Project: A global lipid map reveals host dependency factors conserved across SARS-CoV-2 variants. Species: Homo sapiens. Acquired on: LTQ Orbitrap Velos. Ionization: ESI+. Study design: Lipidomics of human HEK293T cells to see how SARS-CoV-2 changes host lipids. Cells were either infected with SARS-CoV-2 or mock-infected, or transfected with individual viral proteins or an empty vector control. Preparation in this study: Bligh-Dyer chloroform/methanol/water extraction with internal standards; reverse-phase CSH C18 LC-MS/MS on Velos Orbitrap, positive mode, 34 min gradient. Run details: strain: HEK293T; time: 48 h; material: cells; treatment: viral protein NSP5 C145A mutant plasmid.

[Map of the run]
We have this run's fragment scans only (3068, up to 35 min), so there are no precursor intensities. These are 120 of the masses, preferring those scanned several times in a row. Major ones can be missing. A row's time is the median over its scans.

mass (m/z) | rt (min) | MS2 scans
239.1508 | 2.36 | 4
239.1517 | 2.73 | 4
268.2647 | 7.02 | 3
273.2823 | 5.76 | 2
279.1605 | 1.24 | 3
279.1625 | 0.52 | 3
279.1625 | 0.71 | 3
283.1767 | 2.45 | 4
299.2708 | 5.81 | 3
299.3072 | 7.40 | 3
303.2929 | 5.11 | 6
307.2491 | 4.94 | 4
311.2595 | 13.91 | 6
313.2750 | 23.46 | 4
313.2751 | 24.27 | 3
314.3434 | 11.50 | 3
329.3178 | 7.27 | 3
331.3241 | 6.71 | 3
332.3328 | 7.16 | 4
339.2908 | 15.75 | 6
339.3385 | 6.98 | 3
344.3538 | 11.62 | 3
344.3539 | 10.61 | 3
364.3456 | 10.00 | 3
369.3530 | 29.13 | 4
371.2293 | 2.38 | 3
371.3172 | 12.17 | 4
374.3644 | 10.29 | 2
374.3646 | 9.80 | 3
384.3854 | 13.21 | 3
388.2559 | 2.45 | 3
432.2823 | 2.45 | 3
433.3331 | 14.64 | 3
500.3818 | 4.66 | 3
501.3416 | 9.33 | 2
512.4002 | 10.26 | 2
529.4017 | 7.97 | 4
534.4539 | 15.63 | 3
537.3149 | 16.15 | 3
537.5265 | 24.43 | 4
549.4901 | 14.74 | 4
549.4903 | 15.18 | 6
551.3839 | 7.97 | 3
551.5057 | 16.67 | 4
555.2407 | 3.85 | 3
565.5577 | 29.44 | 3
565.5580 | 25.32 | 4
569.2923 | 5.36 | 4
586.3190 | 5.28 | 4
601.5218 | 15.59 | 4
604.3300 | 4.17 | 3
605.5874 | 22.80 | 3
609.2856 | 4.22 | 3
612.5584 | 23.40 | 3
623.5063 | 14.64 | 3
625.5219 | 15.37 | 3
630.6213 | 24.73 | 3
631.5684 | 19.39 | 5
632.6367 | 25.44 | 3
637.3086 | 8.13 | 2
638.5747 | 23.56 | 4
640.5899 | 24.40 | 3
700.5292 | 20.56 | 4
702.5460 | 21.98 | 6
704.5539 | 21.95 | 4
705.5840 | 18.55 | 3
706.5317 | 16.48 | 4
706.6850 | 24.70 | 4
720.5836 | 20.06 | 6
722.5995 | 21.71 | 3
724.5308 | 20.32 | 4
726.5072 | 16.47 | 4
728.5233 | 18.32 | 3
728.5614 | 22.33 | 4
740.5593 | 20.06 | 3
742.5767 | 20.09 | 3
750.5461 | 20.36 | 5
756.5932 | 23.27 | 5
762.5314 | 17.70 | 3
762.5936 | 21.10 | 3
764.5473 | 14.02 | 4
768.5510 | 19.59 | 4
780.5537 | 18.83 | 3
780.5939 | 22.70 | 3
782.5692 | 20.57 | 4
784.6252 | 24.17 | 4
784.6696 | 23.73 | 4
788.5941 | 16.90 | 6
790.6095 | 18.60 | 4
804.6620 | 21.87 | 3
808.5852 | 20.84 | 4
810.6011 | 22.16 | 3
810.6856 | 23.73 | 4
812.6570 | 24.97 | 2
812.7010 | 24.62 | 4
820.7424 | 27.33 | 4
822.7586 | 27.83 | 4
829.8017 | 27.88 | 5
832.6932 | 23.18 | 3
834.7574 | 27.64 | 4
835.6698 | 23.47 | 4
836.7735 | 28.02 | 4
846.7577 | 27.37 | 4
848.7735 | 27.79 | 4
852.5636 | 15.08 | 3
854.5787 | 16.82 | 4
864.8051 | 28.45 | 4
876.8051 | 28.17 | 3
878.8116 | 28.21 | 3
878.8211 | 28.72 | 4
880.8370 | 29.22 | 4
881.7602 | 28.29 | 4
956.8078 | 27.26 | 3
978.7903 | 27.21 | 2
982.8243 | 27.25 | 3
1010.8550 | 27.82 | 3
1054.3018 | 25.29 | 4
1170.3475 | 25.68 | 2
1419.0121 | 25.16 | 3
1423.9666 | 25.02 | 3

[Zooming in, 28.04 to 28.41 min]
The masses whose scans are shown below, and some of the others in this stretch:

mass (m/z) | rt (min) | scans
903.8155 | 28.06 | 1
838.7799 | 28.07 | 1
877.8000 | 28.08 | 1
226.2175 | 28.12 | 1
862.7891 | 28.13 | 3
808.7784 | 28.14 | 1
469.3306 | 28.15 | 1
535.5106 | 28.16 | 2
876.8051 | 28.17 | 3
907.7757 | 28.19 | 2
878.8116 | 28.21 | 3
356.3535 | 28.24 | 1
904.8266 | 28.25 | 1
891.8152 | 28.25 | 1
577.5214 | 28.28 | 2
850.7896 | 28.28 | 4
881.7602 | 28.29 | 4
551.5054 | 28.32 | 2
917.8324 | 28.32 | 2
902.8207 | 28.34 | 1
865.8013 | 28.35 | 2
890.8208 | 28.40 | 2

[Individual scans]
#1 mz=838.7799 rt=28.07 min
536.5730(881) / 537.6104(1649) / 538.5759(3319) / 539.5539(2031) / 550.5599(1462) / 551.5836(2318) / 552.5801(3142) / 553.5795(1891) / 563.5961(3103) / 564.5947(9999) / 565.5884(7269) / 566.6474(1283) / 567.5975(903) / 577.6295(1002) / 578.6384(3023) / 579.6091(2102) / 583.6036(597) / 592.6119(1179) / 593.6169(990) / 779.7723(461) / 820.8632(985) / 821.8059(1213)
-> Best ion formula, uncertain: C52H102NO6+. What was isolated is the M+2 isotope of that ion.

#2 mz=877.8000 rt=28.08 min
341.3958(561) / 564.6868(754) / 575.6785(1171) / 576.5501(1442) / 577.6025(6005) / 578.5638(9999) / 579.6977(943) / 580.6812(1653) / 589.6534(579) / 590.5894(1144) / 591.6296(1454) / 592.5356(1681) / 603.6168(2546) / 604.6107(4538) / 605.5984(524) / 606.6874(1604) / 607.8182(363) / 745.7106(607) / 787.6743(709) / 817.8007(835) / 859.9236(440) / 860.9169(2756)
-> Best ion formula, uncertain: C54H105N2O6+. This scan alone may not settle the call.

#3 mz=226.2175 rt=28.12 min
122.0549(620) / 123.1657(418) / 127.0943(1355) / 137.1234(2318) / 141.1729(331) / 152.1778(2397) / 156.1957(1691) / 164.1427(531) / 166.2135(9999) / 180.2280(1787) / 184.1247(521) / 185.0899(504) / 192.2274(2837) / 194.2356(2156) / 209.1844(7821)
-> The ion is C14H28NO+. This scan alone may not settle the call. Much of the strong signal is not assigned to this ion.

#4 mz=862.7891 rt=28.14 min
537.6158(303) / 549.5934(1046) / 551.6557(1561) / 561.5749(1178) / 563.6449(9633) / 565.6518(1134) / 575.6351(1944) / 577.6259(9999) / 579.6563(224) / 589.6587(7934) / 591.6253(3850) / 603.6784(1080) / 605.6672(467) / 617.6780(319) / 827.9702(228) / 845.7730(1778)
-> Best ion formula, uncertain: C54H104NO6+. This scan alone may not settle the call.

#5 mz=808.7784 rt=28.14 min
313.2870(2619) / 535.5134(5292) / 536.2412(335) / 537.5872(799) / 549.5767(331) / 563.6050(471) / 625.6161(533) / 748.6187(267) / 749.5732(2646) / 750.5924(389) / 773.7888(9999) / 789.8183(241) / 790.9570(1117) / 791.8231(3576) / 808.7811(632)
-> Best ion formula, uncertain: C51H102NO5+. Much of the strong signal is not assigned to this ion.

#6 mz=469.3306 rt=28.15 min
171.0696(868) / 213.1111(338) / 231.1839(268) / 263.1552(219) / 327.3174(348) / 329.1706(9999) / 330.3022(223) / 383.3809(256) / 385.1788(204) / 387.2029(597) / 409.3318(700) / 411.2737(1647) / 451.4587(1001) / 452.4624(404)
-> Best ion formula, uncertain: C28H46NaO4+.

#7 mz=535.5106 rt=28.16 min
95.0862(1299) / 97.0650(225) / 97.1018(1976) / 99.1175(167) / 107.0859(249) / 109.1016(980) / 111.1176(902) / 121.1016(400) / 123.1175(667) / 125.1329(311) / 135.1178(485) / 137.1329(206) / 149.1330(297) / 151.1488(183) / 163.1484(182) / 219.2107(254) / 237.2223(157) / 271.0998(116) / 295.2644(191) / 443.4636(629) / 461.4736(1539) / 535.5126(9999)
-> Best ion formula, uncertain: C35H67O3+. Confidence 0.58.
Annotated peaks: 535.5126 = C35H67O3+ precursor | 461.4736 = C32H61O+ (loss of C3H6O2) | 443.4636 = C32H59+ (loss of C3H8O3) | 295.2644 = C19H35O2+ | 237.2223 = C16H29O+ | 163.1484 = C12H19+ | 151.1488 = C11H19+ | 149.1330 = C11H17+ | 137.1329 = C10H17+ | 135.1178 = C10H15+ | 125.1329 = C9H17+ | 123.1175 = C9H15+ | 121.1016 = C9H13+ | 111.1176 = C8H15+ | 109.1016 = C8H13+ | 107.0859 = C8H11+ | 99.1175 = C7H15+ | 97.1018 = C7H13+ | 97.0650 = C6H9O+ | 95.0862 = C7H11+

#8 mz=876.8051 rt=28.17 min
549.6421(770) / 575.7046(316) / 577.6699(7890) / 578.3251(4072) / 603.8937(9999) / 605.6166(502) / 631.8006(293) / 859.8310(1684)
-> Best ion formula, uncertain: C55H106NO6+. Much of the strong signal is not assigned to this ion.

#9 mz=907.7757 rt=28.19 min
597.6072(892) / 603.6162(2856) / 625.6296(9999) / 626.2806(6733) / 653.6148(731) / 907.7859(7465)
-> Best ion formula, uncertain: C57H104NaO6+.

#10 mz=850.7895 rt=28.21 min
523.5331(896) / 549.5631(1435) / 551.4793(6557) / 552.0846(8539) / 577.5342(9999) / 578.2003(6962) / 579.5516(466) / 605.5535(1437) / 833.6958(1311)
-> Best ion formula, uncertain: C53H104NO6+. Much of the strong signal is not assigned to this ion.

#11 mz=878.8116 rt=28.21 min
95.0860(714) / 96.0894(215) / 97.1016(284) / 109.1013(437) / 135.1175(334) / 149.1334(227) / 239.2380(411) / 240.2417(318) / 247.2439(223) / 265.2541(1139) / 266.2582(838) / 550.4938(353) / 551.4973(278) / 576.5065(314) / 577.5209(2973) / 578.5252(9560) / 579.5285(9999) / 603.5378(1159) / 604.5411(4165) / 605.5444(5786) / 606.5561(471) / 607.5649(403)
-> Best ion formula, uncertain: C55H106NO6+. What was isolated is the M+2 isotope of that ion.

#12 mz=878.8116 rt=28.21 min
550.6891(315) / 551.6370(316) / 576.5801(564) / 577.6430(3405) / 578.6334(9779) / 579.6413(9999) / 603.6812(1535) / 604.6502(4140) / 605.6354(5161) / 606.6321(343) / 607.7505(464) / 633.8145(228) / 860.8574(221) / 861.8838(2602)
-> Best ion formula, uncertain: C55H106NO6+. What was isolated is the M+2 isotope of that ion.

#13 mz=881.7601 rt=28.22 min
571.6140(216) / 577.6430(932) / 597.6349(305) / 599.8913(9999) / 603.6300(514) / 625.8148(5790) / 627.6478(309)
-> The ion is C55H102NaO6+. This scan alone may not settle the call. Much of the strong signal is not assigned to this ion.

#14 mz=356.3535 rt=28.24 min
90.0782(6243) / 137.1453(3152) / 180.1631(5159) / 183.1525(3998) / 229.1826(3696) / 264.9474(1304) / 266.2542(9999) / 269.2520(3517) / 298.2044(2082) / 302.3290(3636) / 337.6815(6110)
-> Best ion formula, uncertain: C22H46NO2+.

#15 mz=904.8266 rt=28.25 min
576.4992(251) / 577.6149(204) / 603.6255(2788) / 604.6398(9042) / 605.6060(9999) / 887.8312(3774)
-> The ion is C57H108NO6+. What was isolated is the M+2 isotope of that ion.

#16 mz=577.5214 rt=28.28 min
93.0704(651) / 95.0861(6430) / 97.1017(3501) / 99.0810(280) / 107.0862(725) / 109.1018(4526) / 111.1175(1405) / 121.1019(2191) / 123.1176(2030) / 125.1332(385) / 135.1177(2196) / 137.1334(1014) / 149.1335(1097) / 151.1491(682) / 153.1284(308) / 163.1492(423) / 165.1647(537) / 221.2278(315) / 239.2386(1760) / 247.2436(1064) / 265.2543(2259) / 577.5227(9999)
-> The ion is C37H69O4+. Confidence 1.00. Class: Glycerolipids.
Annotated peaks: 577.5227 = C37H69O4+ precursor | 265.2543 = C18H33O+ | 247.2436 = C18H31+ | 239.2386 = C16H31O+ | 221.2278 = C16H29+ | 165.1647 = C12H21+ | 163.1492 = C12H19+ | 153.1284 = C10H17O+ | 151.1491 = C11H19+ | 149.1335 = C11H17+ | 137.1334 = C10H17+ | 135.1177 = C10H15+ | 125.1332 = C9H17+ | 123.1176 = C9H15+ | 121.1019 = C9H13+ | 111.1175 = C8H15+ | 109.1018 = C8H13+ | 107.0862 = C8H11+ | 99.0810 = C6H11O+ | 97.1017 = C7H13+ | 95.0861 = C7H11+ | 93.0704 = C7H9+

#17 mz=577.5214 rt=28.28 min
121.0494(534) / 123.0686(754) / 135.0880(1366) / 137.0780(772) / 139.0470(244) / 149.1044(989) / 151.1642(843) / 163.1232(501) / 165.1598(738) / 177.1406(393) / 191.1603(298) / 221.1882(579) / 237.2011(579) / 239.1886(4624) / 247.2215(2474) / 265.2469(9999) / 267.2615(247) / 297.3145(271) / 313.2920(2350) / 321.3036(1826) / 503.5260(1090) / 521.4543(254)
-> Best ion formula, uncertain: C37H69O4+. This scan alone may not settle the call. Much of the strong signal is not assigned to this ion.

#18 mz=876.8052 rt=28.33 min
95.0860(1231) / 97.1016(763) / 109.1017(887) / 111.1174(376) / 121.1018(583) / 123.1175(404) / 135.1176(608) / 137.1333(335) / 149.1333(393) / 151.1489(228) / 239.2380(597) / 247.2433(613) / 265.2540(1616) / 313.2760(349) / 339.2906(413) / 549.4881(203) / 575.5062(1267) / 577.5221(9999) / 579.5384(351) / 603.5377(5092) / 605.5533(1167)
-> Lipid: TG 52:2 (C55H102O6, [M+NH4]+).
Annotated peaks: 605.5533 = C39H73O4+ | 603.5377 = C39H71O4+ | 577.5221 = C37H69O4+ | 575.5062 = C37H67O4+ | 339.2906 = C21H39O3+ | 265.2540 = C18H33O+ | 247.2433 = C18H31+ | 239.2380 = C16H31O+ | 135.1176 = C10H15+ | 123.1175 = C9H15+ | 121.1018 = C9H13+ | 109.1017 = C8H13+ | 97.1016 = C7H13+ | 95.0860 = C7H11+

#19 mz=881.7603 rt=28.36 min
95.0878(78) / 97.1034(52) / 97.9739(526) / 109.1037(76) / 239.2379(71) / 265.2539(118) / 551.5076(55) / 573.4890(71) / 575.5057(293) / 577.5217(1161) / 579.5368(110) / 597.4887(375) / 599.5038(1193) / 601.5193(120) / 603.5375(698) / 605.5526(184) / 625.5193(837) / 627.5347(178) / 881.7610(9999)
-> C55H102NaO6+; most likely C55H102O6 as [M+Na]+. No structure assigned. Confidence 0.94. Class: Glycerolipids.
Annotated peaks: 881.7610 = C55H102NaO6+ precursor | 627.5347 = C39H72NaO4+ | 625.5193 = C39H70NaO4+ | 603.5375 = C39H71O4+ | 601.5193 = C37H70NaO4+ | 599.5038 = C37H68NaO4+ | 597.4887 = C37H66NaO4+ | 577.5217 = C37H69O4+ | 551.5076 = C35H67O4+ | 265.2539 = C18H33O+ | 239.2379 = C16H31O+

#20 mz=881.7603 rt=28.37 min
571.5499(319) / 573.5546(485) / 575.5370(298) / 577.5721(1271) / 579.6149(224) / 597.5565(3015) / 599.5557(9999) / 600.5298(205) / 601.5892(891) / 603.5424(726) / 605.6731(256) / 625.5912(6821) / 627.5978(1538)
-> The ion is C55H102NaO6+. This scan alone may not settle the call.

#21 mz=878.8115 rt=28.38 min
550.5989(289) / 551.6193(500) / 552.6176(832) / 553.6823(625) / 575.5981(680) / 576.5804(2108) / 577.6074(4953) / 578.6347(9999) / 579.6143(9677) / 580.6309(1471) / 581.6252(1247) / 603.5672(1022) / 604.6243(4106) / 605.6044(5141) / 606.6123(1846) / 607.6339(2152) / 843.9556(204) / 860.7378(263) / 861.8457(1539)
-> The ion is C55H106NO6+. What was isolated is the M+2 isotope of that ion.

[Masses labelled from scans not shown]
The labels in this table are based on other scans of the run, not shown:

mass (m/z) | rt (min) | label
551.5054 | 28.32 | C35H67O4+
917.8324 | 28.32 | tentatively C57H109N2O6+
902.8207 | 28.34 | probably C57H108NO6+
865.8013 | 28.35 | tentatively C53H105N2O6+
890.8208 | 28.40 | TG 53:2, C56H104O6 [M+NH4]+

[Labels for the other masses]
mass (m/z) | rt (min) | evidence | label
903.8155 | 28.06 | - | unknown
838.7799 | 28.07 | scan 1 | perhaps an isotope peak of C52H102NO6+
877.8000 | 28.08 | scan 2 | tentatively C54H105N2O6+
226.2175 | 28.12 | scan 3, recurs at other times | probably C14H28NO+ (the spectrum may be mixed) (perhaps background, or a peak's tail)
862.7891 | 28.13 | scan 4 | tentatively C54H104NO6+
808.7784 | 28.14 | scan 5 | tentatively C51H102NO5+ (the spectrum may be mixed)
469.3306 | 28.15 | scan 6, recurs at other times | tentatively C28H46NaO4+ (perhaps background, or a peak's tail)
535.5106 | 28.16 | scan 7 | tentatively C35H67O3+
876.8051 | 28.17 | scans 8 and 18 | TG 52:2, C55H102O6 [M+NH4]+
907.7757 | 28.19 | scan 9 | tentatively C57H104NaO6+
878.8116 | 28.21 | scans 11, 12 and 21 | perhaps an isotope peak of C55H106NO6+
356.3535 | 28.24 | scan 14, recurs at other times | tentatively C22H46NO2+ (perhaps background, or a peak's tail)
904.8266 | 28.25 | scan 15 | perhaps an isotope peak of C57H108NO6+
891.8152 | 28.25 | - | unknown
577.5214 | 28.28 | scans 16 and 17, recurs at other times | C37H69O4+ (perhaps background, or a peak's tail)
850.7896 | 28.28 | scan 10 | tentatively C53H104NO6+ (the spectrum may be mixed)
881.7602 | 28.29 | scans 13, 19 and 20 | probably C55H102O6 [M+Na]+